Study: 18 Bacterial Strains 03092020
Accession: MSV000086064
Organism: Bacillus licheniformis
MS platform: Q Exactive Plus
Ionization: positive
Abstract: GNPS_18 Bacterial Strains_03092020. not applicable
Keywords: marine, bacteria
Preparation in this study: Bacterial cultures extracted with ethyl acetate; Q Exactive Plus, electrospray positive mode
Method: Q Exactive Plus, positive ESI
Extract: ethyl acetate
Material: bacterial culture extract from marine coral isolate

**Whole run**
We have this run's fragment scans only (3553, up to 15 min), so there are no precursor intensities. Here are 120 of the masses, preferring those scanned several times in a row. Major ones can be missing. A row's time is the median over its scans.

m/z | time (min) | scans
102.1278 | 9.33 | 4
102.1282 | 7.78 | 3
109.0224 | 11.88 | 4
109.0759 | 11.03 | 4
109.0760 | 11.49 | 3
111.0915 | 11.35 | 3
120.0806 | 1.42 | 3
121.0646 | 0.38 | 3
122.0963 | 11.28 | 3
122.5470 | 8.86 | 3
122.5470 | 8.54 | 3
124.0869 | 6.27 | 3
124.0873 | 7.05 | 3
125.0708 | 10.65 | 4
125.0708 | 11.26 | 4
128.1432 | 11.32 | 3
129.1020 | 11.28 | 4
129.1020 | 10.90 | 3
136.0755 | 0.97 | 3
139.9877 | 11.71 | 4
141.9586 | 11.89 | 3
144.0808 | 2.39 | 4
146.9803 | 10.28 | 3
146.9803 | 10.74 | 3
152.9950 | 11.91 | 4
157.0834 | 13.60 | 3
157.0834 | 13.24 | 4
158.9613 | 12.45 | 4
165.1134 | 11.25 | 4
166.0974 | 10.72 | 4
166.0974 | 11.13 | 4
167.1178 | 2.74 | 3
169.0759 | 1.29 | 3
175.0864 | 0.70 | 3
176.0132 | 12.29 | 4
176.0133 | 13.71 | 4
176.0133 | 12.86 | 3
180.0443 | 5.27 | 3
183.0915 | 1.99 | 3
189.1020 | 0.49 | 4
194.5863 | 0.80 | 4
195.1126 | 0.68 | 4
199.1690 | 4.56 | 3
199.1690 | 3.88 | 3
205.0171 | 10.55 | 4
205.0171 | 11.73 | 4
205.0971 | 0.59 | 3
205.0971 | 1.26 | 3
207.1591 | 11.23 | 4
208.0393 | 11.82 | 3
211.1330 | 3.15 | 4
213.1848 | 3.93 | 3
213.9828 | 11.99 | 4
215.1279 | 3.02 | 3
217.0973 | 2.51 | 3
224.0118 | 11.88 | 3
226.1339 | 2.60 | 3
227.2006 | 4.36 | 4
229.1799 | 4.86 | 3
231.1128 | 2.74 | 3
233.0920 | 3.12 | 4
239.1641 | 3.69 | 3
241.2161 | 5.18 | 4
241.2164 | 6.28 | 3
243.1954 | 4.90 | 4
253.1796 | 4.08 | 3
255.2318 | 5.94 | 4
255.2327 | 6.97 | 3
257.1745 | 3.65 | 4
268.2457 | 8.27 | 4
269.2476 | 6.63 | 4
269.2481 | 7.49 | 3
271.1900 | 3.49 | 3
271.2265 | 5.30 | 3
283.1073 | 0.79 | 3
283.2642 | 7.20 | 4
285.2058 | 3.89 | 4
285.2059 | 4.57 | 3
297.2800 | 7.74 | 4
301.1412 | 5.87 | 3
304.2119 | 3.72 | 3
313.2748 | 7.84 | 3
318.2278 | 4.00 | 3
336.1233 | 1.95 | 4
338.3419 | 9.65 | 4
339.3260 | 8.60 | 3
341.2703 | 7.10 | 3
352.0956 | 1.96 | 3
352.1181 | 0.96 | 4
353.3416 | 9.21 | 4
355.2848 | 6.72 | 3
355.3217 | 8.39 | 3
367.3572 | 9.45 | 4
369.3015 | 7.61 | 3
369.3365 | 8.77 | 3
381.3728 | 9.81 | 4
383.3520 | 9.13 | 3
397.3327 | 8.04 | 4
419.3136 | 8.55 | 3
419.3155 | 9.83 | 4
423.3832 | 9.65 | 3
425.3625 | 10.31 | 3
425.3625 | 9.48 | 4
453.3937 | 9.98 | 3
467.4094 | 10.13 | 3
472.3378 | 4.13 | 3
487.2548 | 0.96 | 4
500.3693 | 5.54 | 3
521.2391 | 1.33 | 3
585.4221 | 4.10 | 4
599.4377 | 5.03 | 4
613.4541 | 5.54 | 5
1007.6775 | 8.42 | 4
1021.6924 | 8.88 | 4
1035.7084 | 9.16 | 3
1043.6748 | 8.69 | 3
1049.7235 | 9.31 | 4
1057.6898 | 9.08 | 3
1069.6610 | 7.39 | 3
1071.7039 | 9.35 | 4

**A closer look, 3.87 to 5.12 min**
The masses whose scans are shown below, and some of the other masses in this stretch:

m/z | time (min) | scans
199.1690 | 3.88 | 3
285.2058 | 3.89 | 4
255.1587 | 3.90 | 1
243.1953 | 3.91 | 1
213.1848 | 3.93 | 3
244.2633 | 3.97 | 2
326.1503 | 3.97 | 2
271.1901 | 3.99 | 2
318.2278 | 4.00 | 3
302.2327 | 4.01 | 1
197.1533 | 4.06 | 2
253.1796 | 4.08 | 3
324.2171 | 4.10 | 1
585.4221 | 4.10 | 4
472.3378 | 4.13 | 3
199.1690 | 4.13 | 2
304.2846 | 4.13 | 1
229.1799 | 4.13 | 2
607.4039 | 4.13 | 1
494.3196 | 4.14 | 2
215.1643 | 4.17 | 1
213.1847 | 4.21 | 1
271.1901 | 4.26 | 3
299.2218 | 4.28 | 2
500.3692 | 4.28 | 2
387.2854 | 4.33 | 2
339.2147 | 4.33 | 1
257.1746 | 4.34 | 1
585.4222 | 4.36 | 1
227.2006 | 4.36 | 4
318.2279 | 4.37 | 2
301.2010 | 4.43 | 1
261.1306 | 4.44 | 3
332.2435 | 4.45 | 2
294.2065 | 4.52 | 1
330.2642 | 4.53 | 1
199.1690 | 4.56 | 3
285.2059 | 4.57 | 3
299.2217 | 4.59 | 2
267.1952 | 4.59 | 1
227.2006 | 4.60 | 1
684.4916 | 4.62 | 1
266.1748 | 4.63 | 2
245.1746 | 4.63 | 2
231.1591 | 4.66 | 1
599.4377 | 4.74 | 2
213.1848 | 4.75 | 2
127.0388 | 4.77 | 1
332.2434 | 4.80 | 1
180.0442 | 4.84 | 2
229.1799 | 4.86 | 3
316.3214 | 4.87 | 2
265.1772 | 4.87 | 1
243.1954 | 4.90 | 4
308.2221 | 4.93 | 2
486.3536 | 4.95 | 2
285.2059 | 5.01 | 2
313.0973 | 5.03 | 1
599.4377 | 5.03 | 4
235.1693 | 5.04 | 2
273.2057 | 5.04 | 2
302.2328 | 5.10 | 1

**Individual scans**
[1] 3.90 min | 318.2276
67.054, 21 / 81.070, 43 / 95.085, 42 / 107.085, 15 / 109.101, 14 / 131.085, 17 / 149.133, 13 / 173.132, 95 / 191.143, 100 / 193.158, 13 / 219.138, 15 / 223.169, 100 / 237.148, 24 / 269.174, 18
Composition C16H32NO5+; not identified further. (p = 1.00).
Peak assignments:
269.174: C15H25O4+
237.148: C14H21O3+
223.169: C14H23O2+
219.138: C14H19O2+
193.158: C13H21O+
191.143: C13H19O+
173.132: C13H17+
149.133: C11H17+
131.085: C10H11+
109.101: C8H13+
107.085: C8H11+
95.085: C7H11+
81.070: C6H9+
67.054: C5H7+

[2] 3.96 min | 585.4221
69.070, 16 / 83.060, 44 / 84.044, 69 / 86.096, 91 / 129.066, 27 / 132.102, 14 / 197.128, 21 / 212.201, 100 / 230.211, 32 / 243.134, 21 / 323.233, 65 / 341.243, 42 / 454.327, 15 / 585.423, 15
Ion C30H57N4O7+, likely [M+H]+ of C30H56N4O7; structure open. (p = 0.99).
Peak assignments:
585.423: C30H57N4O7+ (precursor)
454.327: C24H44N3O5+
341.243: C18H33N2O4+
323.233: C18H31N2O3+
243.134: C11H19N2O4+
230.211: C13H28NO2+
212.201: C13H26NO+
197.128: C10H17N2O2+
132.102: C6H14NO2+
129.066: C5H9N2O2+
86.096: C5H12N+
84.044: C4H6NO+
83.060: C4H7N2+
69.070: C5H9+

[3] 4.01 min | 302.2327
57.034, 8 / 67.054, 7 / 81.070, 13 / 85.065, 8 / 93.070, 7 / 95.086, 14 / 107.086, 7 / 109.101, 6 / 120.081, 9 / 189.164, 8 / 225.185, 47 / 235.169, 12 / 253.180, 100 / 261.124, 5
Ion C16H32NO4+, likely [M+NH4]+ of C16H28O4; structure open. (p = 0.96).
Peak assignments:
253.180: C15H25O3+
235.169: C15H23O2+
225.185: C14H25O2+
189.164: C14H21+
109.101: C8H13+
107.086: C8H11+
95.086: C7H11+
93.070: C7H9+
85.065: C5H9O+
81.070: C6H9+
67.054: C5H7+
57.034: C3H5O+

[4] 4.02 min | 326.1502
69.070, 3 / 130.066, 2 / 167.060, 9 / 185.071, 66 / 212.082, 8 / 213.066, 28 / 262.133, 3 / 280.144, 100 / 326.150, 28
Ion C18H20N3O3+, likely [M+H]+ of C18H19N3O3; structure open. (p = 1.00).
Peak assignments:
326.150: C18H20N3O3+ (precursor)
280.144: C17H18N3O+
213.066: C12H9N2O2+
212.082: C12H10N3O+
185.071: C11H9N2O+
167.060: C11H7N2+
Chance of each structure for C18H19N3O3 [M+H]+:
CCC(C)C(NC(=O)c1cc2c(cn1)[nH]c1ccccc12)C(=O)O 5%
CC(C)CC(NC(=O)c1nccc2c1[nH]c1ccccc12)C(=O)O (in silico) 4%
CC(C)CC(NC(=O)c1cc2c(cn1)[nH]c1ccccc12)C(=O)O 3%
none of these 88%

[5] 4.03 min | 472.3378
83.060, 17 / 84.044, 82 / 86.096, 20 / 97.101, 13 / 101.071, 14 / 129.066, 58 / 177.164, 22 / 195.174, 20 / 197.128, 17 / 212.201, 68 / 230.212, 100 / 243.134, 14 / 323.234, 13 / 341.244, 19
Ion C24H46N3O6+, likely [M+H]+ of C24H45N3O6; structure open. (p = 1.00). Likely class: Carboxylic acids and derivatives.
Peak assignments:
341.244: C18H33N2O4+
323.234: C18H31N2O3+
243.134: C11H19N2O4+
230.212: C13H28NO2+
212.201: C13H26NO+
197.128: C10H17N2O2+
195.174: C13H23O+
177.164: C13H21+
129.066: C5H9N2O2+
101.071: C4H9N2O+
97.101: C7H13+
86.096: C5H12N+
84.044: C4H6NO+
83.060: C4H7N2+
Chance of each structure for C24H45N3O6 [M+H]+:
CCCCCCCCCCC(O)CC(=O)NC(CCC(N)=O)C(=O)NC(CC(C)C)C(=O)O (in silico) 12%
CCCCCCCCCCC(O)CC(=O)NC(CCC(N)=O)C(=O)NC(C(=O)O)C(C)CC (in silico) 4%
none of these 84%

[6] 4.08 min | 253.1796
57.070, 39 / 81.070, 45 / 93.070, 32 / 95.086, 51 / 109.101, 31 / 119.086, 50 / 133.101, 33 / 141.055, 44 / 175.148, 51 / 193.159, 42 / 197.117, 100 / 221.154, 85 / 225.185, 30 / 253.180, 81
Composition C15H25O3+; not identified further. (p = 1.00).
Peak assignments:
253.180: C15H25O3+ (precursor)
225.185: C14H25O2+
221.154: C14H21O2+
197.117: C11H17O3+
193.159: C13H21O+
175.148: C13H19+
141.055: C7H9O3+
133.101: C10H13+
119.086: C9H11+
109.101: C8H13+
95.086: C7H11+
93.070: C7H9+
81.070: C6H9+
57.070: C4H9+

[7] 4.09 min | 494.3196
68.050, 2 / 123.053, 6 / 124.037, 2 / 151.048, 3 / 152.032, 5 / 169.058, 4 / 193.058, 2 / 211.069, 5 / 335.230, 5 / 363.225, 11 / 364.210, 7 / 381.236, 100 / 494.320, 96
Comes out with scan 5, and the two masses fit one molecule, C24H45N3O6, as [M+H]+ there and [M+Na]+ here. The ion is then C24H45N3NaO6+.
Peak assignments:
494.320: C24H45N3NaO6+ (precursor)
381.236: C18H34N2NaO5+
364.210: C18H31NNaO5+
363.225: C18H32N2NaO4+
335.230: C17H32N2NaO3+
211.069: C7H12N2NaO4+
169.058: C5H10N2NaO3+
152.032: C5H7NNaO3+
123.053: C4H8N2NaO+

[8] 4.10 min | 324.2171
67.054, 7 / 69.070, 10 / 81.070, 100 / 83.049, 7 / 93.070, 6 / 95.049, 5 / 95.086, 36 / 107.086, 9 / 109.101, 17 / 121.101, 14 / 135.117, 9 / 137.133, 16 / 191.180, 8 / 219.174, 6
Composition C18H30NO4+; not identified further. (p = 1.00). Likely class: Prenol lipids.
Peak assignments:
219.174: C15H23O+
191.180: C14H23+
137.133: C10H17+
135.117: C10H15+
121.101: C9H13+
109.101: C8H13+
107.086: C8H11+
95.086: C7H11+
95.049: C6H7O+
93.070: C7H9+
83.049: C5H7O+
81.070: C6H9+
69.070: C5H9+
67.054: C5H7+

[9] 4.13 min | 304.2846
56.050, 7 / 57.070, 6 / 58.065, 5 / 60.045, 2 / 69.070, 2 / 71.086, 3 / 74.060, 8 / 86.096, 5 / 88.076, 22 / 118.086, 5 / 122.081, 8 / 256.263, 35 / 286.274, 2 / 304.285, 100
Composition C17H38NO3+; not identified further. (p = 0.98). Likely class: Organonitrogen compounds.
Peak assignments:
304.285: C17H38NO3+ (precursor)
286.274: C17H36NO2+
256.263: C16H34NO+
122.081: C4H12NO3+
118.086: C5H12NO2+
88.076: C4H10NO+
86.096: C5H12N+
74.060: C3H8NO+
71.086: C5H11+
69.070: C5H9+
60.045: C2H6NO+
58.065: C3H8N+
57.070: C4H9+
56.050: C3H6N+

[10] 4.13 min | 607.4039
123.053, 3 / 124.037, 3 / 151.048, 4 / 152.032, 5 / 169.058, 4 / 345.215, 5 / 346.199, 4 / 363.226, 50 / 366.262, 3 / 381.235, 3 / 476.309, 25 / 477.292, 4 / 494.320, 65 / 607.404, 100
Elutes with scan 2, and the two masses fit one molecule, C30H56N4O7, as [M+H]+ there and [M+Na]+ here. That would make the ion C30H56N4NaO7+.
Peak assignments:
607.404: C30H56N4NaO7+ (precursor)
494.320: C24H45N3NaO6+
477.292: C24H42N2NaO6+
476.309: C24H43N3NaO5+
366.262: C19H37NNaO4+
363.226: C18H32N2NaO4+
346.199: C18H29NNaO4+
345.215: C18H30N2NaO3+
169.058: C5H10N2NaO3+
152.032: C5H7NNaO3+
151.048: C5H8N2NaO2+
124.037: C4H7NNaO2+
123.053: C4H8N2NaO+

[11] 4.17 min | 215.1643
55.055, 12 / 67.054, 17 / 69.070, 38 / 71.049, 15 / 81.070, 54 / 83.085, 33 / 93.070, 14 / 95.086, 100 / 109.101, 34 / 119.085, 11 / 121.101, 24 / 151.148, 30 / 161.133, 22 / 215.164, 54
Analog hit: Dodecanedioic acid | O=C(O)CCCCCCCCCCC(=O)O | [M+H-H2O]+ | delta +2.0157 | +H2. Ion formula C12H23O3+. Suggests two more hydrogens (a reduced form). The scaffold is a hypothesis.
Peak assignments:
215.164: C12H23O3+ (precursor)
161.133: C12H17+
151.148: C11H19+
121.101: C9H13+
119.085: C9H11+
109.101: C8H13+
95.086: C7H11+
93.070: C7H9+
83.085: C6H11+
81.070: C6H9+
71.049: C4H7O+
69.070: C5H9+
67.054: C5H7+
55.055: C4H7+

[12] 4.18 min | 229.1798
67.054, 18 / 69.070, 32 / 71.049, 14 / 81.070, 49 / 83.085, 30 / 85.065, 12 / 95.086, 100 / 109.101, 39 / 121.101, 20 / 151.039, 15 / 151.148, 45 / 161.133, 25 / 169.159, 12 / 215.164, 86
Ion C13H25O3+, likely [M+H]+ of C13H24O3; structure open. (p = 0.99). Likely class: Fatty Acyls.
Peak assignments:
215.164: C12H23O3+
169.159: C11H21O+
161.133: C12H17+
151.148: C11H19+
121.101: C9H13+
109.101: C8H13+
95.086: C7H11+
85.065: C5H9O+
83.085: C6H11+
81.070: C6H9+
71.049: C4H7O+
69.070: C5H9+
67.054: C5H7+

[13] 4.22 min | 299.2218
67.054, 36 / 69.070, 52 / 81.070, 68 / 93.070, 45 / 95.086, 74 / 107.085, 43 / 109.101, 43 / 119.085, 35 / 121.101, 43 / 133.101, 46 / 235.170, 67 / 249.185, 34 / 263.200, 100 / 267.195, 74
Composition C17H31O4+; not identified further. (p = 1.00).
Peak assignments:
267.195: C16H27O3+
263.200: C17H27O2+
249.185: C16H25O2+
235.170: C15H23O2+
133.101: C10H13+
121.101: C9H13+
119.085: C9H11+
109.101: C8H13+
107.085: C8H11+
95.086: C7H11+
93.070: C7H9+
81.070: C6H9+
69.070: C5H9+
67.054: C5H7+

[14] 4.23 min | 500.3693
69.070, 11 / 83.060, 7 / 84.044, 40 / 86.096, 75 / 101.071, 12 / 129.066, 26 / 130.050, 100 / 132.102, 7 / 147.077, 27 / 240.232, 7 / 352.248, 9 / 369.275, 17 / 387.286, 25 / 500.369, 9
Ion C26H50N3O6+, likely [M+H]+ of C26H49N3O6; structure open. (p = 0.99).
Peak assignments:
500.369: C26H50N3O6+ (precursor)
387.286: C20H39N2O5+
369.275: C20H37N2O4+
352.248: C20H34NO4+
240.232: C15H30NO+
147.077: C5H11N2O3+
132.102: C6H14NO2+
130.050: C5H8NO3+
129.066: C5H9N2O2+
101.071: C4H9N2O+
86.096: C5H12N+
84.044: C4H6NO+
83.060: C4H7N2+
69.070: C5H9+

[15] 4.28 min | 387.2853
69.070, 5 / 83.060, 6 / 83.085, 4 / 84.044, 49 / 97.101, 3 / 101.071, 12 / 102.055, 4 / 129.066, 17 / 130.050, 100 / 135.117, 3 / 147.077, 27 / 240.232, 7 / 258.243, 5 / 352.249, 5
Composition C20H39N2O5+; not identified further. (p = 1.00). Likely class: Carboxylic acids and derivatives.
Peak assignments:
352.249: C20H34NO4+
258.243: C15H32NO2+
240.232: C15H30NO+
147.077: C5H11N2O3+
130.050: C5H8NO3+
129.066: C5H9N2O2+
102.055: C4H8NO2+
101.071: C4H9N2O+
84.044: C4H6NO+
83.085: C6H11+
83.060: C4H7N2+
69.070: C5H9+

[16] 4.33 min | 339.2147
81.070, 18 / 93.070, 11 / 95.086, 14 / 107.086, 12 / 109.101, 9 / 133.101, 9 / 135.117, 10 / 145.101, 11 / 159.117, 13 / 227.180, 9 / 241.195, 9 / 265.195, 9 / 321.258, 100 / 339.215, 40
Fragments with one fitting formula: 159.117 C12H15+, 145.101 C11H13+, 135.117 C10H15+, 133.101 C10H13+, 109.101 C8H13+, 107.086 C8H11+, 95.086 C7H11+, 93.070 C7H9+, 81.070 C6H9+.

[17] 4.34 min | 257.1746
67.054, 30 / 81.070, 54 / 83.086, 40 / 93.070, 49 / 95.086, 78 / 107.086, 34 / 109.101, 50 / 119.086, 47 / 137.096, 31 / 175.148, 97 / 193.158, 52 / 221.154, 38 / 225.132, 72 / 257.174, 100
Likely the lipid FA 14:2;O2 (C14H24O4, [M+H]+). (p = 0.71).
Peak assignments:
257.174: C14H25O4+ (precursor)
221.154: C14H21O2+
193.158: C13H21O+
175.148: C13H19+
137.096: C9H13O+
119.086: C9H11+
109.101: C8H13+
107.086: C8H11+
95.086: C7H11+
93.070: C7H9+
83.086: C6H11+
81.070: C6H9+
67.054: C5H7+

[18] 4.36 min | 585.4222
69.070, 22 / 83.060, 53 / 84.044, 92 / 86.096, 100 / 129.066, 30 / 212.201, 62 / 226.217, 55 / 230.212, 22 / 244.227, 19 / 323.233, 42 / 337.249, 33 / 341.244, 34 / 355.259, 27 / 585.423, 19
Ion C30H57N4O7+, likely [M+H]+ of C30H56N4O7; structure open. (p = 0.97).
Peak assignments:
585.423: C30H57N4O7+ (precursor)
355.259: C19H35N2O4+
341.244: C18H33N2O4+
337.249: C19H33N2O3+
323.233: C18H31N2O3+
244.227: C14H30NO2+
230.212: C13H28NO2+
226.217: C14H28NO+
212.201: C13H26NO+
129.066: C5H9N2O2+
86.096: C5H12N+
84.044: C4H6NO+
83.060: C4H7N2+
69.070: C5H9+

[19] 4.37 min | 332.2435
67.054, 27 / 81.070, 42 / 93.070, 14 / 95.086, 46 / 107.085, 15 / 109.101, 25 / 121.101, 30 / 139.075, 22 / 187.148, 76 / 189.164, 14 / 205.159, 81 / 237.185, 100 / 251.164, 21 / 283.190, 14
Ion C17H34NO5+, likely [M+NH4]+ of C17H30O5; structure open. (p = 0.98).
Peak assignments:
283.190: C16H27O4+
251.164: C15H23O3+
237.185: C15H25O2+
205.159: C14H21O+
189.164: C14H21+
187.148: C14H19+
139.075: C8H11O2+
121.101: C9H13+
109.101: C8H13+
107.085: C8H11+
95.086: C7H11+
93.070: C7H9+
81.070: C6H9+
67.054: C5H7+

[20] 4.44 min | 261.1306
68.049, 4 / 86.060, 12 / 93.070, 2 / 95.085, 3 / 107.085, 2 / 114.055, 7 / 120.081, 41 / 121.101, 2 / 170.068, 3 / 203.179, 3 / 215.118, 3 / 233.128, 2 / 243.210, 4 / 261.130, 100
Fragments with one fitting formula: 121.101 C9H13+, 120.081 C8H10N+, 114.055 C5H8NO2+, 107.085 C8H11+, 95.085 C7H11+, 93.070 C7H9+, 86.060 C4H8NO+, 68.049 C4H6N+. Possible markers: 120.081 (phenylalanine immonium).

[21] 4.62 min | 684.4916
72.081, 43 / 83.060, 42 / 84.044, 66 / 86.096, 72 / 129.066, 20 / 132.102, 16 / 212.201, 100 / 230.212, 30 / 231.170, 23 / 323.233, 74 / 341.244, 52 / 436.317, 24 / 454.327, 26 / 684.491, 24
Best ion formula, uncertain: C35H66N5O8+. (p = 0.55).
Peak assignments:
684.491: C35H66N5O8+ (precursor)
454.327: C24H44N3O5+
436.317: C24H42N3O4+
341.244: C18H33N2O4+
323.233: C18H31N2O3+
231.170: C11H23N2O3+
230.212: C13H28NO2+
212.201: C13H26NO+
132.102: C6H14NO2+
129.066: C5H9N2O2+
86.096: C5H12N+
84.044: C4H6NO+
83.060: C4H7N2+
72.081: C4H10N+

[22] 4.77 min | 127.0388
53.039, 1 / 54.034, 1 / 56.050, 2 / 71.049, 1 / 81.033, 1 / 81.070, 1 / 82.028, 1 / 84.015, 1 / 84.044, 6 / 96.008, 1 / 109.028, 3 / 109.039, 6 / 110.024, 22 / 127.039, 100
Composition C6H7O3+; not identified further.

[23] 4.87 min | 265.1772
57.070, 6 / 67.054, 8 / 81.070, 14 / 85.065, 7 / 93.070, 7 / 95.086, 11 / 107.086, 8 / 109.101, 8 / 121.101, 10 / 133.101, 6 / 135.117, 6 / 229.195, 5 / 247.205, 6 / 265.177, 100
Best ion formula, uncertain: C14H26NaO3+. This ion alone may not settle the call. (p = 0.74).
Peak assignments:
265.177: C14H26NaO3+ (precursor)
135.117: C10H15+
133.101: C10H13+
121.101: C9H13+
109.101: C8H13+
107.086: C8H11+
95.086: C7H11+
93.070: C7H9+
85.065: C5H9O+
81.070: C6H9+
67.054: C5H7+
57.070: C4H9+

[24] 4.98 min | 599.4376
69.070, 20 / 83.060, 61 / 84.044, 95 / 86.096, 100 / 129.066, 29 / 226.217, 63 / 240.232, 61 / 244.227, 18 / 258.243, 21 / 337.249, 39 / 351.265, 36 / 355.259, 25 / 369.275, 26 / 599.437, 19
Ion C31H59N4O7+, likely [M+H]+ of C31H58N4O7; structure open. (p = 0.99).
Peak assignments:
599.437: C31H59N4O7+ (precursor)
369.275: C20H37N2O4+
355.259: C19H35N2O4+
351.265: C20H35N2O3+
337.249: C19H33N2O3+
258.243: C15H32NO2+
244.227: C14H30NO2+
240.232: C15H30NO+
226.217: C14H28NO+
129.066: C5H9N2O2+
86.096: C5H12N+
84.044: C4H6NO+
83.060: C4H7N2+
69.070: C5H9+

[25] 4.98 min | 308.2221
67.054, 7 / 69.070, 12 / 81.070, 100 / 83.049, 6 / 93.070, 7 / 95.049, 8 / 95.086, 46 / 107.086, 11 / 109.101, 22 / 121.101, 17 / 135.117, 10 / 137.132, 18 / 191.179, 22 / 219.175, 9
Composition C18H30NO3+; not identified further. (p = 1.00). Likely class: Prenol lipids.
Peak assignments:
219.175: C15H23O+
191.179: C14H23+
137.132: C10H17+
135.117: C10H15+
121.101: C9H13+
109.101: C8H13+
107.086: C8H11+
95.086: C7H11+
95.049: C6H7O+
93.070: C7H9+
83.049: C5H7O+
81.070: C6H9+
69.070: C5H9+
67.054: C5H7+

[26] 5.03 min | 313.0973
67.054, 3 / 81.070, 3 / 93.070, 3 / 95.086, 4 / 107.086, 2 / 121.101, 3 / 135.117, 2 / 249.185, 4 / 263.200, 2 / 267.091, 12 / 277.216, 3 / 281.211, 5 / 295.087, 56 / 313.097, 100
Losses from the precursor: H2O to 295.087, CH2O2 to 267.091. Tentative formulas, best first: C20H13N2O2+, score 0.88. The first would be C20H12N2O2 as [M+H]+. If C20H13N2O2+: assigned ions: 295.087 C20H11N2O+, 267.091 C19H11N2+. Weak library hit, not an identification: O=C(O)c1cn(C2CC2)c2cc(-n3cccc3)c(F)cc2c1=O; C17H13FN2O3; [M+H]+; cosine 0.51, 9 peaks.

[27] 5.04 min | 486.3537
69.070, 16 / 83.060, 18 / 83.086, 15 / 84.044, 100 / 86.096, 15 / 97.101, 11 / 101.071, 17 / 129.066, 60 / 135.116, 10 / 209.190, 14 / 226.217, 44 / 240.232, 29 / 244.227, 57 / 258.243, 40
Ion C25H48N3O6+, likely [M+H]+ of C25H47N3O6; structure open. (p = 0.98). Likely class: Carboxylic acids and derivatives.
Peak assignments:
258.243: C15H32NO2+
244.227: C14H30NO2+
240.232: C15H30NO+
226.217: C14H28NO+
209.190: C14H25O+
135.116: C10H15+
129.066: C5H9N2O2+
101.071: C4H9N2O+
97.101: C7H13+
86.096: C5H12N+
84.044: C4H6NO+
83.086: C6H11+
83.060: C4H7N2+
69.070: C5H9+
Chance of each structure for C25H47N3O6 [M+H]+:
CCCCCCCCCCCC(O)CC(=O)NC(CCC(N)=O)C(=O)NC(CC(C)C)C(=O)O (in silico) 9%
CCCCCCCCCCCC(O)CC(=O)NC(CCC(N)=O)C(=O)NC(C(=O)O)C(C)CC (in silico) 6%
none of these 85%

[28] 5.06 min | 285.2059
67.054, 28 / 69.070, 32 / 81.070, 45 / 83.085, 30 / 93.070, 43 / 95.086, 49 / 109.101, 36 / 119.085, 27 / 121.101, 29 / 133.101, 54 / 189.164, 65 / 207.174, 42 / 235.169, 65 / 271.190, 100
Ion C16H29O4+, likely [M+H]+ of C16H28O4; structure open. (p = 0.90).
Peak assignments:
271.190: C15H27O4+
235.169: C15H23O2+
207.174: C14H23O+
189.164: C14H21+
133.101: C10H13+
121.101: C9H13+
119.085: C9H11+
109.101: C8H13+
95.086: C7H11+
93.070: C7H9+
83.085: C6H11+
81.070: C6H9+
69.070: C5H9+
67.054: C5H7+

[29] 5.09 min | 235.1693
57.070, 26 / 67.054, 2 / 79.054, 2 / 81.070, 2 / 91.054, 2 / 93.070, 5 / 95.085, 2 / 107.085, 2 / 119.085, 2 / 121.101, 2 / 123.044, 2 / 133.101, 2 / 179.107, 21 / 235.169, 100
Composition C15H23O2+; not identified further. (p = 1.00).
Peak assignments:
235.169: C15H23O2+ (precursor)
179.107: C11H15O2+
133.101: C10H13+
123.044: C7H7O2+
121.101: C9H13+
119.085: C9H11+
107.085: C8H11+
95.085: C7H11+
93.070: C7H9+
91.054: C7H7+
81.070: C6H9+
79.054: C6H7+
67.054: C5H7+
57.070: C4H9+

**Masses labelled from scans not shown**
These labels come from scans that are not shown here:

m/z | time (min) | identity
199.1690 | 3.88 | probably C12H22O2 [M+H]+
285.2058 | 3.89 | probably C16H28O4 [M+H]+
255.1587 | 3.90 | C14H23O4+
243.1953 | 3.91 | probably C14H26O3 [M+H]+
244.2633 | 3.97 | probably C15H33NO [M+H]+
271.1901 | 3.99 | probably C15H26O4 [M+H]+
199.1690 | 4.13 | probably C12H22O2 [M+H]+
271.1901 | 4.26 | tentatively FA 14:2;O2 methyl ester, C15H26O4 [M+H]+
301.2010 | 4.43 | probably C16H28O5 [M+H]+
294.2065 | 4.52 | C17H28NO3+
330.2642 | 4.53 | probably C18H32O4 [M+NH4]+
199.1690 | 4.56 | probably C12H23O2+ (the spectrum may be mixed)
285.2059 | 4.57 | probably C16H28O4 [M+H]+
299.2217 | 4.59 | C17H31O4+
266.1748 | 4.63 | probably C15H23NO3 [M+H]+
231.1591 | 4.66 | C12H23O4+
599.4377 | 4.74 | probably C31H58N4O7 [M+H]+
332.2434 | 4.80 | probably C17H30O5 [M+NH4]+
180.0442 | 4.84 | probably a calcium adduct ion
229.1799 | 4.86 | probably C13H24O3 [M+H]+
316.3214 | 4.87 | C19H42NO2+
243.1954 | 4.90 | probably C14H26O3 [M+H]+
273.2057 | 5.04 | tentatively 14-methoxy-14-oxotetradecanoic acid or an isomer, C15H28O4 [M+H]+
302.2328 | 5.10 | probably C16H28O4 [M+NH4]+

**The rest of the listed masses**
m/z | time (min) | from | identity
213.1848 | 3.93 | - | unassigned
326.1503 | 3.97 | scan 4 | probably C18H19N3O3 [M+H]+
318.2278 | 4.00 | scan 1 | C16H32NO5+
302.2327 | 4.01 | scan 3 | probably C16H28O4 [M+NH4]+
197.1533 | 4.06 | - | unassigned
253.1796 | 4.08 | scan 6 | C15H25O3+
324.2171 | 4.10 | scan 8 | C18H30NO4+
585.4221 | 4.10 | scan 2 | probably C30H56N4O7 [M+H]+
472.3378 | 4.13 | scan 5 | probably C24H45N3O6 [M+H]+
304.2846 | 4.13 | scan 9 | C17H38NO3+
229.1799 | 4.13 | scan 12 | probably C13H24O3 [M+H]+
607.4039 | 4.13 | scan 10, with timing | probably [M+Na]+ of the molecule that gives 585.4221 (C30H56N4O7)
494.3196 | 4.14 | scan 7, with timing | probably [M+Na]+ of the molecule that gives 472.3378 (C24H45N3O6)
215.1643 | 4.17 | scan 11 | C12H23O3+
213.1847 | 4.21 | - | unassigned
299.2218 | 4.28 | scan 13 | C17H31O4+
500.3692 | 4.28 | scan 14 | probably C26H49N3O6 [M+H]+
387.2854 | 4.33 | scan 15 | C20H39N2O5+
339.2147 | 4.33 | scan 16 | unassigned
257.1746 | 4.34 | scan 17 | likely FA 14:2;O2, C14H24O4 [M+H]+
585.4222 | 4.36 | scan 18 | probably C30H56N4O7 [M+H]+
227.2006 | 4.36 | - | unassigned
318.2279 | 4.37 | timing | probably [M+NH4]+ of the molecule that gives 301.2010 (C16H28O5)
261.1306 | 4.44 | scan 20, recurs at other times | unassigned (perhaps background, or a peak's tail)
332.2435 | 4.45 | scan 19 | probably C17H30O5 [M+NH4]+
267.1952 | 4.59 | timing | probably [M+H-H2O]+ of the molecule that gives 285.2059 (C16H28O4)
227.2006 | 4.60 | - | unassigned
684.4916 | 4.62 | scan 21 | tentatively C35H66N5O8+
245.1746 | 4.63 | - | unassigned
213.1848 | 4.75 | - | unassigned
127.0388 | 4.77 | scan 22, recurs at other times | probably C6H7O3+ (perhaps background, or a peak's tail)
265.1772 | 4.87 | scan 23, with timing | probably [M+Na]+ of the molecule that gives 243.1954 (C14H26O3)
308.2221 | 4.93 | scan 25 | C18H30NO3+
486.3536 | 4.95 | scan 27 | probably C25H47N3O6 [M+H]+
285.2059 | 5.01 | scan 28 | probably C16H28O4 [M+H]+
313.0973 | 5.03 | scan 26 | unassigned
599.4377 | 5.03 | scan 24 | probably C31H58N4O7 [M+H]+
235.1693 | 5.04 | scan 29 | C15H23O2+

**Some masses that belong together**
- At 4.10 min, 2 masses probably come from one molecule, C30H56N4O7: 585.4221 [M+H]+ and 607.4039 [M+Na]+.
- At 4.13 min, 2 masses probably come from one molecule, C24H45N3O6: 472.3378 [M+H]+ and 494.3196 [M+Na]+.
- At 4.43 min, 2 masses probably come from one molecule, C16H28O5: 301.2010 [M+H]+ and 318.2279 [M+NH4]+.
- At 4.57 min, 2 masses probably come from one molecule, C16H28O4: 285.2059 [M+H]+ and 267.1952 [M+H-H2O]+.
- At 4.90 min, 2 masses probably come from one molecule, C14H26O3: 243.1954 [M+H]+ and 265.1772 [M+Na]+.